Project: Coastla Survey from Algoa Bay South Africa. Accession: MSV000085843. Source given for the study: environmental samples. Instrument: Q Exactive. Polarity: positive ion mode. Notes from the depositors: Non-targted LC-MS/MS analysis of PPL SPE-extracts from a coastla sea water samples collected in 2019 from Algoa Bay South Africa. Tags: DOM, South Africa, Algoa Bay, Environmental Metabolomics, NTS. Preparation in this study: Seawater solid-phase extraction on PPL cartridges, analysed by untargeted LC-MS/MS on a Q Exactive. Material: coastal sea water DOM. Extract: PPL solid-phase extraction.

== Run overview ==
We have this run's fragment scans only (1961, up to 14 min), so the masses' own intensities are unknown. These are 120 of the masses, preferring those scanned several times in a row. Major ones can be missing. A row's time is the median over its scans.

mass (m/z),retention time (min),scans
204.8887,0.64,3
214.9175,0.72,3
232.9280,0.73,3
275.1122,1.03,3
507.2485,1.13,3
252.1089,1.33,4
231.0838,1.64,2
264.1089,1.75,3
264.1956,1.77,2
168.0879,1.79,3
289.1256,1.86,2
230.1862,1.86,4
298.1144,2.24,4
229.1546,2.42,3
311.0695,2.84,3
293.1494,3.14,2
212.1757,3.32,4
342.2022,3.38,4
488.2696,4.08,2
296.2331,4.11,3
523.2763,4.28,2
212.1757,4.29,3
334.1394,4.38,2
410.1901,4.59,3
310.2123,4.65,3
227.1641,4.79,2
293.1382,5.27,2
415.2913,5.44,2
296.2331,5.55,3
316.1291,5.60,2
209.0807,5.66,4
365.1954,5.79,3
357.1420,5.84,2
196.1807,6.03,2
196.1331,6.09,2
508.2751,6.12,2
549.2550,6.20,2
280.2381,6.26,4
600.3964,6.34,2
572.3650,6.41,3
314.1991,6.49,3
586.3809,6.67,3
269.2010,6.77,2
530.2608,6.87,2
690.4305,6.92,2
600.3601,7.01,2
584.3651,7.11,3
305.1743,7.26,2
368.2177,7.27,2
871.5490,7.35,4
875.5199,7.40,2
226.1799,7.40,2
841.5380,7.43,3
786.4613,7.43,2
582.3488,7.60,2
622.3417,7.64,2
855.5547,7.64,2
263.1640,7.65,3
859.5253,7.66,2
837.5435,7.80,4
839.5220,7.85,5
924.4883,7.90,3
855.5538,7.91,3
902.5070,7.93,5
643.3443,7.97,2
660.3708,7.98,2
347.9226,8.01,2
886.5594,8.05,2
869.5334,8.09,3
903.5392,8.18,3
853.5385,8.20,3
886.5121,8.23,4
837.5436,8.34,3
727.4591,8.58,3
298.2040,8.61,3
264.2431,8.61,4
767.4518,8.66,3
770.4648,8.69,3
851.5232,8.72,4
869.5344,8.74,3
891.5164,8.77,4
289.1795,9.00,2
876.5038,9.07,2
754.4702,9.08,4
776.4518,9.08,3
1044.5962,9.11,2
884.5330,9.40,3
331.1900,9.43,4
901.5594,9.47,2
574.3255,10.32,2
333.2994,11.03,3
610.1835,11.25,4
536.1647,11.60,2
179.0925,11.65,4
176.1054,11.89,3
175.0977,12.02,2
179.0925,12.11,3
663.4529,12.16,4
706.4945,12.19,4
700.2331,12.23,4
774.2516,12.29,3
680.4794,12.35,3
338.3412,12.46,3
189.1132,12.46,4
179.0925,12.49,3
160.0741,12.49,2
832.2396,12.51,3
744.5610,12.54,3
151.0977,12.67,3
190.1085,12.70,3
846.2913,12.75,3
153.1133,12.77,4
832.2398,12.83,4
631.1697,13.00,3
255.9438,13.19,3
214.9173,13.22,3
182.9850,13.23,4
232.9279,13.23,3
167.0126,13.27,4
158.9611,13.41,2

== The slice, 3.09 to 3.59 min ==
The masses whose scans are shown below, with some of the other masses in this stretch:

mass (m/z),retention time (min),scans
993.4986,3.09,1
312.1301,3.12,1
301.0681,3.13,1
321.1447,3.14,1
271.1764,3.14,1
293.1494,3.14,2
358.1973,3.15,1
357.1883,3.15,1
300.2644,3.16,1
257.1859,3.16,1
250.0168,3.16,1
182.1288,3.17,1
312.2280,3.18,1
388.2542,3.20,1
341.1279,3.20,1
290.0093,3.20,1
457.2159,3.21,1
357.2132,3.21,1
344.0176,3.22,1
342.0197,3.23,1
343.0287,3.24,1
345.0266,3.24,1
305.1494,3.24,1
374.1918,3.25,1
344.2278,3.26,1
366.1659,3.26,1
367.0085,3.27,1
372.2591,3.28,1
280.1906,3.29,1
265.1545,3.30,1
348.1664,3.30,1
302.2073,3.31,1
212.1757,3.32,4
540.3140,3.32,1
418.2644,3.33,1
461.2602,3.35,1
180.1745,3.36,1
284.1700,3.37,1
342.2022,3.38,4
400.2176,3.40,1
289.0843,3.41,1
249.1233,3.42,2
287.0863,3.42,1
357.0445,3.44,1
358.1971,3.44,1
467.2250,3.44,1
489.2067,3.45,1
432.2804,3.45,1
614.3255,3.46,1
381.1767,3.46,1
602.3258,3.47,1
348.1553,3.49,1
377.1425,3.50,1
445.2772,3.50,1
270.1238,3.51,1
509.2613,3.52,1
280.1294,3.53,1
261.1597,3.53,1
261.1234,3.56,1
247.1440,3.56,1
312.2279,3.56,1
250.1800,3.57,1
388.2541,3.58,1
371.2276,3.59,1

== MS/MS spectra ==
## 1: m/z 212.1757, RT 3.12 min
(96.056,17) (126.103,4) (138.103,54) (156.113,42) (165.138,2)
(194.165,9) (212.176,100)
The ion is C11H22N3O+.
Assigned peaks: 96.056: C4H6N3+ (C7H16O lost); 126.103: C6H12N3+ (C5H10O lost); 138.103: C7H12N3+ (C4H10O lost); 156.113: C7H14N3O+ (C4H8 lost); 194.165: C11H20N3+ (H2O lost); 212.176: C11H22N3O+ precursor

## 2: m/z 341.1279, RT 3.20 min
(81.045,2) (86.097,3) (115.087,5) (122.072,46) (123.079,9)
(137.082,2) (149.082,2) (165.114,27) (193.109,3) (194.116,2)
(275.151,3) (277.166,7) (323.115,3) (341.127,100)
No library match. Candidate ion formulas, none certain: C14H21N4O4S+, score 0.44. By mass alone: 165.114 C8H13N4+, 122.072 C6H8N3+, 115.087 C5H11N2O+, 86.097 C5H12N+, 81.045 C4H5N2+.

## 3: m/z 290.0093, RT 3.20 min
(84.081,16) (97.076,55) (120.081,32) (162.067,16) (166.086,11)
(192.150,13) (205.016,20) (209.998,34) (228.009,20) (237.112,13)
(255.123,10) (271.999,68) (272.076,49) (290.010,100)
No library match. No formula scored well. Precursor loses H2O to 271.999. By mass alone: 84.081 C5H10N+.

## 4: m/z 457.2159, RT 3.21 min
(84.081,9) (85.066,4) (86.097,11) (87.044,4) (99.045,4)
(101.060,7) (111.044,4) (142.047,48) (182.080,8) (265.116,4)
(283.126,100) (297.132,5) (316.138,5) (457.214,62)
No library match. No formula scored well. By mass alone: 101.060 C5H9O2+, 86.097 C5H12N+, 84.081 C5H10N+.

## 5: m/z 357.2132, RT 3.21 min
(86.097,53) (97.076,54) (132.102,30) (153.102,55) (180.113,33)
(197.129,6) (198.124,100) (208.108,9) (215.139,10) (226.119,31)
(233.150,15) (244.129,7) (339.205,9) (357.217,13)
C16H29N4O5+; most likely C16H28N4O5 as [M+H]+. No structure assigned. Class: Carboxylic acids and derivatives.
Assigned peaks: 86.097: C5H12N+; 97.076: C5H9N2+; 132.102: C6H14NO2+; 153.102: C8H13N2O+; 180.113: C9H14N3O+ (C7H15NO4 lost); 197.129: C10H17N2O2+ (C6H12N2O3 lost); 198.124: C9H16N3O2+ (C7H13NO3 lost); 208.108: C10H14N3O2+ (C6H15NO3 lost); 215.139: C10H19N2O3+ (C6H10N2O2 lost); 226.119: C10H16N3O3+ (C6H13NO2 lost); 233.150: C10H21N2O4+ (C6H8N2O lost); 244.129: C10H18N3O4+ (C6H11NO lost); 357.217: C16H29N4O5+ precursor

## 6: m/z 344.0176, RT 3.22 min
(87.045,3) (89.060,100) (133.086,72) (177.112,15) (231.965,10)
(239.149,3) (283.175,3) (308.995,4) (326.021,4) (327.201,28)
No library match. No formula scored well. By mass alone: 133.086 C6H13O3+, 89.060 C4H9O2+.

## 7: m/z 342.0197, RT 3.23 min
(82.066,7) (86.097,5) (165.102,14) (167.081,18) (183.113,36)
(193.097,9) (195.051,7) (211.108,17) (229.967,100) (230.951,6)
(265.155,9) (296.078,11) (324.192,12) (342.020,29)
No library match. No formula scored well. By mass alone: 86.097 C5H12N+, 82.066 C5H8N+.

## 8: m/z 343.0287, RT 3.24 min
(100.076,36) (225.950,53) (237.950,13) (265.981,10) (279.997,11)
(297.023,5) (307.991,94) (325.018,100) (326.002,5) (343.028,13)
C13H16BrN2O4+; most likely C13H15BrN2O4 as [M+H]+. No structure assigned.
Assigned peaks: 100.076: C5H10NO+; 225.950: C8H5BrNO2+ (C5H11NO2 lost); 237.950: C9H5BrNO2+ (C4H11NO2 lost); 265.981: C11H9BrNO2+ (C2H7NO2 lost); 279.997: C12H11BrNO2+ (CH5NO2 lost); 297.023: C12H14BrN2O2+ (CH2O2 lost); 307.991: C13H11BrNO3+ (H2O + NH3 lost); 325.018: C13H14BrN2O3+ (H2O lost); 326.002: C13H13BrNO4+ (NH3 lost); 343.028: C13H16BrN2O4+ precursor

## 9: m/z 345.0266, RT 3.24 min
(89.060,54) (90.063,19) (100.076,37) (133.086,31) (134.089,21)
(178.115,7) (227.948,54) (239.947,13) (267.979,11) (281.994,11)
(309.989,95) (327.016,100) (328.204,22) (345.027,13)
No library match. No formula scored well. Precursor loses H2O to 327.016, H2O + NH3 to 309.989. By mass alone: 133.086 C6H13O3+, 100.076 C5H10NO+, 89.060 C4H9O2+.

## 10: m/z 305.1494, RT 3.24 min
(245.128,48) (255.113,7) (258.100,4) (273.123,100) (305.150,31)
C16H21N2O4+; most likely C16H20N2O4 as [M+H]+. No structure assigned.
Ranked candidates for C16H20N2O4 [M+H]+: Tomaymycin, CC=C1CC2C(OC)Nc3cc(O)c(OC)cc3C(=O)N2C1: 0.39; other: 0.61
Assigned peaks: 245.128: C14H17N2O2+ (C2H4O2 lost); 255.113: C15H15N2O2+; 273.123: C15H17N2O3+ (CH4O lost); 305.150: C16H21N2O4+ precursor

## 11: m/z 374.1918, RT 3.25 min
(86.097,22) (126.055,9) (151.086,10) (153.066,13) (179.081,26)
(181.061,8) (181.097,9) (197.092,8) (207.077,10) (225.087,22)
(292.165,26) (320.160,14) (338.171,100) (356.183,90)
Best formula C16H27N3O7 as [M+H]+; not identified further.
Assigned peaks: 86.097: C5H12N+; 126.055: C6H8NO2+; 151.086: C8H11N2O+; 153.066: C7H9N2O2+; 179.081: C9H11N2O2+ (C7H17NO5 lost); 181.061: C8H9N2O3+ (C8H19NO4 lost); 181.097: C9H13N2O2+ (C7H15NO5 lost); 197.092: C9H13N2O3+ (C7H15NO4 lost); 225.087: C10H13N2O4+ (C6H15NO3 lost); 292.165: C15H22N3O3+; 320.160: C16H22N3O4+ (3 H2O lost); 338.171: C16H24N3O5+ (2 H2O lost); 356.183: C16H26N3O6+ (H2O lost)

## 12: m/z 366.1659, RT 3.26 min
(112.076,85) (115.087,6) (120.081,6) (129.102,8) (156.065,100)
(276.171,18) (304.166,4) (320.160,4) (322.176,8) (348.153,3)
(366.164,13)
C17H24N3O6+; most likely C17H23N3O6 as [M+H]+. No structure assigned.
Assigned peaks: 112.076: C6H10NO+; 115.087: C5H11N2O+; 120.081: C8H10N+; 129.102: C6H13N2O+; 156.065: C7H10NO3+; 276.171: C15H22N3O2+ (C2H2O4 lost); 320.160: C16H22N3O4+ (CH2O2 lost); 322.176: C16H24N3O4+ (CO2 lost); 366.164: C17H24N3O6+ precursor

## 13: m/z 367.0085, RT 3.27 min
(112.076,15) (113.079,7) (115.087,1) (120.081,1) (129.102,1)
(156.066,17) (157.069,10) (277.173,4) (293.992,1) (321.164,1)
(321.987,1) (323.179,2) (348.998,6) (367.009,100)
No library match. No formula scored well. Precursor loses H2O to 348.998. By mass alone: 156.066 C7H10NO3+, 129.102 C6H13N2O+, 120.081 C8H10N+, 115.087 C5H11N2O+, 112.076 C6H10NO+.

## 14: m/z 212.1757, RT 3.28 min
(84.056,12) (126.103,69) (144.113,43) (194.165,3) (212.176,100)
C11H22N3O+; most likely C11H21N3O as [M+H]+. No structure assigned.
Assigned peaks: 84.056: C3H6N3+ (C8H16O lost); 126.103: C6H12N3+ (C5H10O lost); 144.113: C6H14N3O+ (C5H8 lost); 194.165: C11H20N3+ (H2O lost); 212.176: C11H22N3O+ precursor

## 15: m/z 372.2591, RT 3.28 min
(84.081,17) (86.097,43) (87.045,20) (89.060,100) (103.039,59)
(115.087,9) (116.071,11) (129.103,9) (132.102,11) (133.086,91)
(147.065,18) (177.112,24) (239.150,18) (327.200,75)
Ion formula probably C16H38NO8+.
Assigned peaks: 87.045: C4H7O2+; 89.060: C4H9O2+; 103.039: C4H7O3+; 133.086: C6H13O3+; 147.065: C6H11O4+; 177.112: C8H17O4+; 239.150: C10H23O6+ (C6H15NO2 lost)

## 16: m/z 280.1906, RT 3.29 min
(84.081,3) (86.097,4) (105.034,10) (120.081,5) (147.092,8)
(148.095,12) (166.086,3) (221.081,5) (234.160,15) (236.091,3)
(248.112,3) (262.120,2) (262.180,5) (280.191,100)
Ion formula probably C16H26NO3+.

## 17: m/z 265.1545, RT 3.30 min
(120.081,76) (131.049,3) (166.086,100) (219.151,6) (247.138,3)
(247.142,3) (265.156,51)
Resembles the [M+H]+ spectrum of Glycyl-L-phenylalanine (NCC(=O)NC(Cc1ccccc1)C(=O)O, m/z 223.1077); the precursor differs by +C3H6. That gives C14H20N2O3 ([M+H]+). The scaffold is a hypothesis.
Assigned peaks: 120.081: C8H10N+ (C6H11NO3 lost); 131.049: C9H7O+ (C5H14N2O2 lost); 166.086: C9H12NO2+ (C5H9NO lost); 265.156: C14H21N2O3+ precursor

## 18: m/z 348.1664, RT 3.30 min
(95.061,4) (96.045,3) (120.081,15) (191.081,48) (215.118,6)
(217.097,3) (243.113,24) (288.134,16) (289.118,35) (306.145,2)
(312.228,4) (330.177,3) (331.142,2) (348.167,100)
C16H22N5O4+; most likely C16H21N5O4 as [M+H]+. No structure assigned. Class: Carboxylic acids and derivatives.
Assigned peaks: 95.061: C5H7N2+; 96.045: C5H6NO+; 120.081: C8H10N+; 191.081: C10H11N2O2+ (C6H11N3O2 lost); 215.118: C13H15N2O+ (C3H7N3O3 lost); 243.113: C14H15N2O2+ (C2H7N3O2 lost); 288.134: C15H18N3O3+ (CH4N2O lost); 306.145: C15H20N3O4+ (CH2N2 lost); 331.142: C16H19N4O4+ (NH3 lost); 348.167: C16H22N5O4+ precursor

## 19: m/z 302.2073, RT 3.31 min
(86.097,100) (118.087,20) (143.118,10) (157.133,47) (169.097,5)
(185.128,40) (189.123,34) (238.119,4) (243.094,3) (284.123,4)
[M+H]+ of C14H27N3O4; a weak lead is Ala-Ile-Val, CCC(C)C(NC(=O)C(C)N)C(=O)NC(C(=O)O)C(C)C or something close to it.
Assigned peaks: 86.097: C5H12N+; 118.087: C5H12NO2+ (C9H16N2O2 lost); 143.118: C7H15N2O+ (C7H13NO3 lost); 157.133: C8H17N2O+ (C6H11NO3 lost); 169.097: C8H13N2O2+ (C6H15NO2 lost); 185.128: C9H17N2O2+ (C5H11NO2 lost); 189.123: C8H17N2O3+ (C6H11NO lost)

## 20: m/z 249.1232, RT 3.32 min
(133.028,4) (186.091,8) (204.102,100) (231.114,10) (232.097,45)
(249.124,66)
The ion is C13H17N2O3+.
Assigned peaks: 133.028: C8H5O2+ (C5H12N2O lost); 186.091: C12H12NO+ (CH5NO2 lost); 204.102: C12H14NO2+ (CH3NO lost); 231.114: C13H15N2O2+ (H2O lost); 232.097: C13H14NO3+ (NH3 lost); 249.124: C13H17N2O3+ precursor

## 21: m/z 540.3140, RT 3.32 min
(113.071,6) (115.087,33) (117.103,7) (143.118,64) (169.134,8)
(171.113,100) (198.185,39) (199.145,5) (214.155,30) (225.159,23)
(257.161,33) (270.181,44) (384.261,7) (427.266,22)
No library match. No formula scored well. By mass alone: 169.134 C9H17N2O+, 143.118 C7H15N2O+, 117.103 C5H13N2O+, 115.087 C5H11N2O+, 113.071 C5H9N2O+.

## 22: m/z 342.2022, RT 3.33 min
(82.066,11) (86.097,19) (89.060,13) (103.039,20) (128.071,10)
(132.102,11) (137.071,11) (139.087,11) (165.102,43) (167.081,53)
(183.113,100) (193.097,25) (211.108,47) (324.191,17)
The ion is C16H28N3O5+.
Assigned peaks: 82.066: C5H8N+; 86.097: C5H12N+; 89.060: C4H9O2+; 103.039: C4H7O3+; 128.071: C6H10NO2+; 132.102: C6H14NO2+; 137.071: C7H9N2O+; 139.087: C7H11N2O+; 165.102: C9H13N2O+ (C7H15NO4 lost); 167.081: C8H11N2O2+ (C8H17NO3 lost); 183.113: C9H15N2O2+ (C7H13NO3 lost); 193.097: C10H13N2O2+ (C6H15NO3 lost); 211.108: C10H15N2O3+ (C6H13NO2 lost)

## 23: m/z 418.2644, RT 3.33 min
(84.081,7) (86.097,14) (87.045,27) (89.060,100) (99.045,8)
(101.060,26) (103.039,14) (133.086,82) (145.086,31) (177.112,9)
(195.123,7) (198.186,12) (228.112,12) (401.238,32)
C17H40NO10+; most likely C17H36O10 as [M+NH4]+. No structure assigned.
Ranked candidates for C17H36O10 [M+NH4]+: OCCOCCOCCOCCOCCOCC(O)COCCOCCO (in silico): 0.08; OCCOCCOCCOCCOCC(O)COCCOCCOCCO (in silico): 0.07; other: 0.85
Assigned peaks: 87.045: C4H7O2+; 89.060: C4H9O2+; 99.045: C5H7O2+; 101.060: C5H9O2+; 103.039: C4H7O3+; 133.086: C6H13O3+; 145.086: C7H13O3+; 177.112: C8H17O4+; 195.123: C8H19O5+; 198.186: C12H24NO+; 401.238: C17H37O10+ (NH3 lost)

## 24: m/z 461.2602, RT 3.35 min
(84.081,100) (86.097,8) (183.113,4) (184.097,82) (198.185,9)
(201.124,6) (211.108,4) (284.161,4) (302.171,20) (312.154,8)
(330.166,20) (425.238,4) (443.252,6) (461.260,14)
Ion formula probably C20H37N4O8+.
Assigned peaks: 84.081: C5H10N+; 86.097: C5H12N+; 184.097: C9H14NO3+; 198.185: C12H24NO+; 201.124: C9H17N2O3+; 302.171: C13H24N3O5+ (C7H13NO3 lost); 330.166: C14H24N3O6+ (C6H13NO2 lost); 443.252: C20H35N4O7+ (H2O lost); 461.260: C20H37N4O8+ precursor

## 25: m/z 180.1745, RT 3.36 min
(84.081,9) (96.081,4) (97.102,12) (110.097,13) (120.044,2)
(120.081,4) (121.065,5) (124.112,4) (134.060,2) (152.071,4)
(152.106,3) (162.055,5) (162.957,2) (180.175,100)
The ion is C12H22N+.
Assigned peaks: 84.081: C5H10N+ (C7H12 lost); 96.081: C6H10N+ (C6H12 lost); 97.102: C7H13+ (C5H9N lost); 110.097: C7H12N+ (C5H10 lost); 124.112: C8H14N+ (C4H8 lost); 180.175: C12H22N+ precursor

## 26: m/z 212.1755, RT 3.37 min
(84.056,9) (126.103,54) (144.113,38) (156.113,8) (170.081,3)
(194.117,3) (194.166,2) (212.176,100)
C11H22N3O+; most likely C11H21N3O as [M+H]+. No structure assigned.
Assigned peaks: 84.056: C3H6N3+ (C8H16O lost); 126.103: C6H12N3+ (C5H10O lost); 144.113: C6H14N3O+ (C5H8 lost); 156.113: C7H14N3O+ (C4H8 lost); 212.176: C11H22N3O+ precursor

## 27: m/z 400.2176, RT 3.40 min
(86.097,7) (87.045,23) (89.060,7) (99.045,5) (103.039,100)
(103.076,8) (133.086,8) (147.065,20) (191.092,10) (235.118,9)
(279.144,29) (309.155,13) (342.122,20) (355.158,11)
Ion formula probably C16H34NO10+.
Assigned peaks: 87.045: C4H7O2+; 89.060: C4H9O2+; 99.045: C5H7O2+; 103.039: C4H7O3+; 103.076: C5H11O2+; 133.086: C6H13O3+; 147.065: C6H11O4+; 191.092: C8H15O5+; 235.118: C10H19O6+ (C6H15NO4 lost); 279.144: C12H23O7+ (C4H11NO3 lost); 309.155: C13H25O8+ (C3H9NO2 lost)

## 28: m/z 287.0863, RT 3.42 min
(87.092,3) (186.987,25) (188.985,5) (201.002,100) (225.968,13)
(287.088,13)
Ion formula probably C11H20BrN4+.
Assigned peaks: 186.987: C6H8BrN2+ (C5H12N2 lost); 201.002: C7H10BrN2+ (C4H10N2 lost); 287.088: C11H20BrN4+ precursor

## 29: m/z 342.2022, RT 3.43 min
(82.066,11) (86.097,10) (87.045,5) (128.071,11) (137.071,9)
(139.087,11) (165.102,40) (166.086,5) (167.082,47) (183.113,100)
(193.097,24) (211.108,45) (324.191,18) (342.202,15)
The ion is C16H28N3O5+.
Assigned peaks: 82.066: C5H8N+; 86.097: C5H12N+; 87.045: C4H7O2+; 128.071: C6H10NO2+; 137.071: C7H9N2O+; 139.087: C7H11N2O+; 165.102: C9H13N2O+ (C7H15NO4 lost); 166.086: C9H12NO2+ (C7H16N2O3 lost); 167.082: C8H11N2O2+ (C8H17NO3 lost); 183.113: C9H15N2O2+ (C7H13NO3 lost); 193.097: C10H13N2O2+ (C6H15NO3 lost); 211.108: C10H15N2O3+ (C6H13NO2 lost); 324.191: C16H26N3O4+ (H2O lost); 342.202: C16H28N3O5+ precursor

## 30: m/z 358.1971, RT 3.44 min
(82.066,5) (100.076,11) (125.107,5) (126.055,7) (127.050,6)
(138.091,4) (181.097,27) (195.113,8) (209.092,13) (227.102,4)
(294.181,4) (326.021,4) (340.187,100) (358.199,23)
The ion is C16H28N3O6+.
Assigned peaks: 82.066: C5H8N+; 100.076: C5H10NO+; 125.107: C7H13N2+; 126.055: C6H8NO2+; 127.050: C5H7N2O2+; 181.097: C9H13N2O2+ (C7H15NO4 lost); 195.113: C10H15N2O2+ (C6H13NO4 lost); 209.092: C10H13N2O3+ (C6H15NO3 lost); 340.187: C16H26N3O5+ (H2O lost); 358.199: C16H28N3O6+ precursor

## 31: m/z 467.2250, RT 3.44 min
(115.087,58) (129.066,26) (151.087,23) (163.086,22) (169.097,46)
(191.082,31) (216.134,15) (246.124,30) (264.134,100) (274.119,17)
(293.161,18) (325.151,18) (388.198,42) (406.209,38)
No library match. Candidate ion formulas, none certain: C20H31N6O7+, score 0.44. By mass alone: 151.087 C8H11N2O+, 129.066 C5H9N2O2+, 115.087 C5H11N2O+.

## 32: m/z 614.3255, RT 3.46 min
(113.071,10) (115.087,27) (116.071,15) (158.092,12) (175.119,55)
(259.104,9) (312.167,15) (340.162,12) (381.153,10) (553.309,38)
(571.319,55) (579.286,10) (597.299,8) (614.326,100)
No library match. No formula scored well. By mass alone: 158.092 C6H12N3O2+, 116.071 C5H10NO2+, 115.087 C5H11N2O+, 113.071 C5H9N2O+.

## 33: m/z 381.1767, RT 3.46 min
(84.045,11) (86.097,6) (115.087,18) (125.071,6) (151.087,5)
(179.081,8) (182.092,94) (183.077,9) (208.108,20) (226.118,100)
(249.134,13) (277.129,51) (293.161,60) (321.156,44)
Ion formula probably C17H25N4O6+.
Assigned peaks: 84.045: C4H6NO+; 86.097: C5H12N+; 115.087: C5H11N2O+; 125.071: C6H9N2O+; 151.087: C8H11N2O+; 179.081: C9H11N2O2+; 182.092: C8H12N3O2+ (C9H13NO4 lost); 183.077: C8H11N2O3+ (C9H14N2O3 lost); 208.108: C10H14N3O2+ (C7H11NO4 lost); 226.118: C10H16N3O3+ (C7H9NO3 lost); 249.134: C11H21O6+ (C6H4N4 lost); 277.129: C13H17N4O3+ (C4H8O3 lost); 293.161: C14H21N4O3+ (C3H4O3 lost); 321.156: C15H21N4O4+ (C2H4O2 lost)

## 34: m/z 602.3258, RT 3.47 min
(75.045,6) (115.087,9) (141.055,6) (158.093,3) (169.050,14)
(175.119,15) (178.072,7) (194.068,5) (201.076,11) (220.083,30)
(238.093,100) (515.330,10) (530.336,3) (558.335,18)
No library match. No formula scored well. By mass alone: 141.055 C7H9O3+, 115.087 C5H11N2O+, 75.045 C3H7O2+.

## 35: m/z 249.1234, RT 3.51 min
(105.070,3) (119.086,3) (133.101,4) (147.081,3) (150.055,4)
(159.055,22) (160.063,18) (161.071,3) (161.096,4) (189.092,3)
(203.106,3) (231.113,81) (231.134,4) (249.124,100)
C13H17N2O3+; most likely C13H16N2O3 as [M+H]+. No structure assigned.
Assigned peaks: 105.070: C8H9+ (C5H8N2O3 lost); 133.101: C10H13+ (C3H4N2O3 lost); 150.055: C8H8NO2+ (C5H9NO lost); 159.055: C9H7N2O+ (C4H10O2 lost); 160.063: C9H8N2O+•; 161.096: C11H13O+ (C2H4N2O2 lost); 231.113: C13H15N2O2+ (H2O lost); 249.124: C13H17N2O3+ precursor

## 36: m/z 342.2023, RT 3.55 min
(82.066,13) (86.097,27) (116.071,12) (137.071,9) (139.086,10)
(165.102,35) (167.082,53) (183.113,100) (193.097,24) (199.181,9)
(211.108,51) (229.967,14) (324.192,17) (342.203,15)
The ion is C16H28N3O5+.
Assigned peaks: 82.066: C5H8N+; 86.097: C5H12N+; 116.071: C5H10NO2+; 137.071: C7H9N2O+; 139.086: C7H11N2O+; 165.102: C9H13N2O+ (C7H15NO4 lost); 167.082: C8H11N2O2+ (C8H17NO3 lost); 183.113: C9H15N2O2+ (C7H13NO3 lost); 193.097: C10H13N2O2+ (C6H15NO3 lost); 199.181: C11H23N2O+ (C5H5NO4 lost); 211.108: C10H15N2O3+ (C6H13NO2 lost); 324.192: C16H26N3O4+ (H2O lost); 342.203: C16H28N3O5+ precursor

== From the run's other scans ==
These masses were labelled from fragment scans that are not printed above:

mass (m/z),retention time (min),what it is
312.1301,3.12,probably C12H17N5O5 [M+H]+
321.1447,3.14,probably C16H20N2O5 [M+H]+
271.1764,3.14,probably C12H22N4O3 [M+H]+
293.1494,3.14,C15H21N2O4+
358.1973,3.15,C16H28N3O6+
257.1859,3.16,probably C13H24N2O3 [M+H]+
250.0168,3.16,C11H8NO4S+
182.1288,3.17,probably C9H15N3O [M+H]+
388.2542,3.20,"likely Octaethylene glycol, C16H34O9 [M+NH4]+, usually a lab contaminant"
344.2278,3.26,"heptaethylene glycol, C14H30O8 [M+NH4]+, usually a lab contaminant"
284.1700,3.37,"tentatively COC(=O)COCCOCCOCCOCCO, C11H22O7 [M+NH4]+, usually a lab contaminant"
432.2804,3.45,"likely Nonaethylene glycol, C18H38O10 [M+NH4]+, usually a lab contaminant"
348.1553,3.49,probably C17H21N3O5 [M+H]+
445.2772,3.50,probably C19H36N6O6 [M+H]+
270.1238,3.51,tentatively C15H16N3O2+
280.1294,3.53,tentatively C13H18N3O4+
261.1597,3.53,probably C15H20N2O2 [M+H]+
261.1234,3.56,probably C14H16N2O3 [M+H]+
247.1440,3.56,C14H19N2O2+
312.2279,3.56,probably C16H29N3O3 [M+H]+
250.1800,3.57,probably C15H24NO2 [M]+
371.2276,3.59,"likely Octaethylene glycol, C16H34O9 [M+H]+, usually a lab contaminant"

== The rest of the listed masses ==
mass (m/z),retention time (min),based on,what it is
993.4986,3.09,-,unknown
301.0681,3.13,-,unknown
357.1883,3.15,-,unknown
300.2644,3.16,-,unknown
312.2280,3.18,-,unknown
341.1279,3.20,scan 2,unknown
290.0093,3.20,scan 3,unknown
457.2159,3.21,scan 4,unknown
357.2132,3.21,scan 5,probably C16H28N4O5 [M+H]+
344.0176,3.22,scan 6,unknown
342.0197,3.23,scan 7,unknown
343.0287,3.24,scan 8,probably C13H15BrN2O4 [M+H]+
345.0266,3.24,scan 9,unknown
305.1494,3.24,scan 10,probably C16H20N2O4 [M+H]+
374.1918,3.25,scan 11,probably C16H27N3O7 [M+H]+
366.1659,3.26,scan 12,probably C17H23N3O6 [M+H]+
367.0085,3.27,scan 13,unknown
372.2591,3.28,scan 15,tentatively C16H38NO8+
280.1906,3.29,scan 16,tentatively C16H26NO3+
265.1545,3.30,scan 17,probably C14H20N2O3 [M+H]+
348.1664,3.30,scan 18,probably C16H21N5O4 [M+H]+
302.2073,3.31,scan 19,"tentatively Ala-Ile-Val or an isomer, C14H27N3O4 [M+H]+"
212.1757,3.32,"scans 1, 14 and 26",probably C11H21N3O [M+H]+
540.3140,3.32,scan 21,unknown
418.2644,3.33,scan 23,probably C17H36O10 [M+NH4]+
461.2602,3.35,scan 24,tentatively C20H37N4O8+
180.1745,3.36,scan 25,C12H22N+
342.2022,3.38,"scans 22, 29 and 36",C16H28N3O5+
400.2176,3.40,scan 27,tentatively C16H34NO10+
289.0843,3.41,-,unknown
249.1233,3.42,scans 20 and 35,probably C13H16N2O3 [M+H]+
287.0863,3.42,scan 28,tentatively C11H20BrN4+
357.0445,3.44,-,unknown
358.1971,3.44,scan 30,C16H28N3O6+
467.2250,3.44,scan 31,unknown
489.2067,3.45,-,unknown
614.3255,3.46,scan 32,unknown
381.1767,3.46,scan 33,tentatively C17H25N4O6+
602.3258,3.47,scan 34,unknown
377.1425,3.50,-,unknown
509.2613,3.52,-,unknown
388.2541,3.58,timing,"probably [M+NH4]+ of the molecule that gives 371.2276 (likely Octaethylene glycol), usually a lab contaminant"

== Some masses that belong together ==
- At 3.59 min, 2 masses probably come from one molecule, likely Octaethylene glycol (C16H34O9), usually a lab contaminant: 371.2276 [M+H]+ and 388.2541 [M+NH4]+.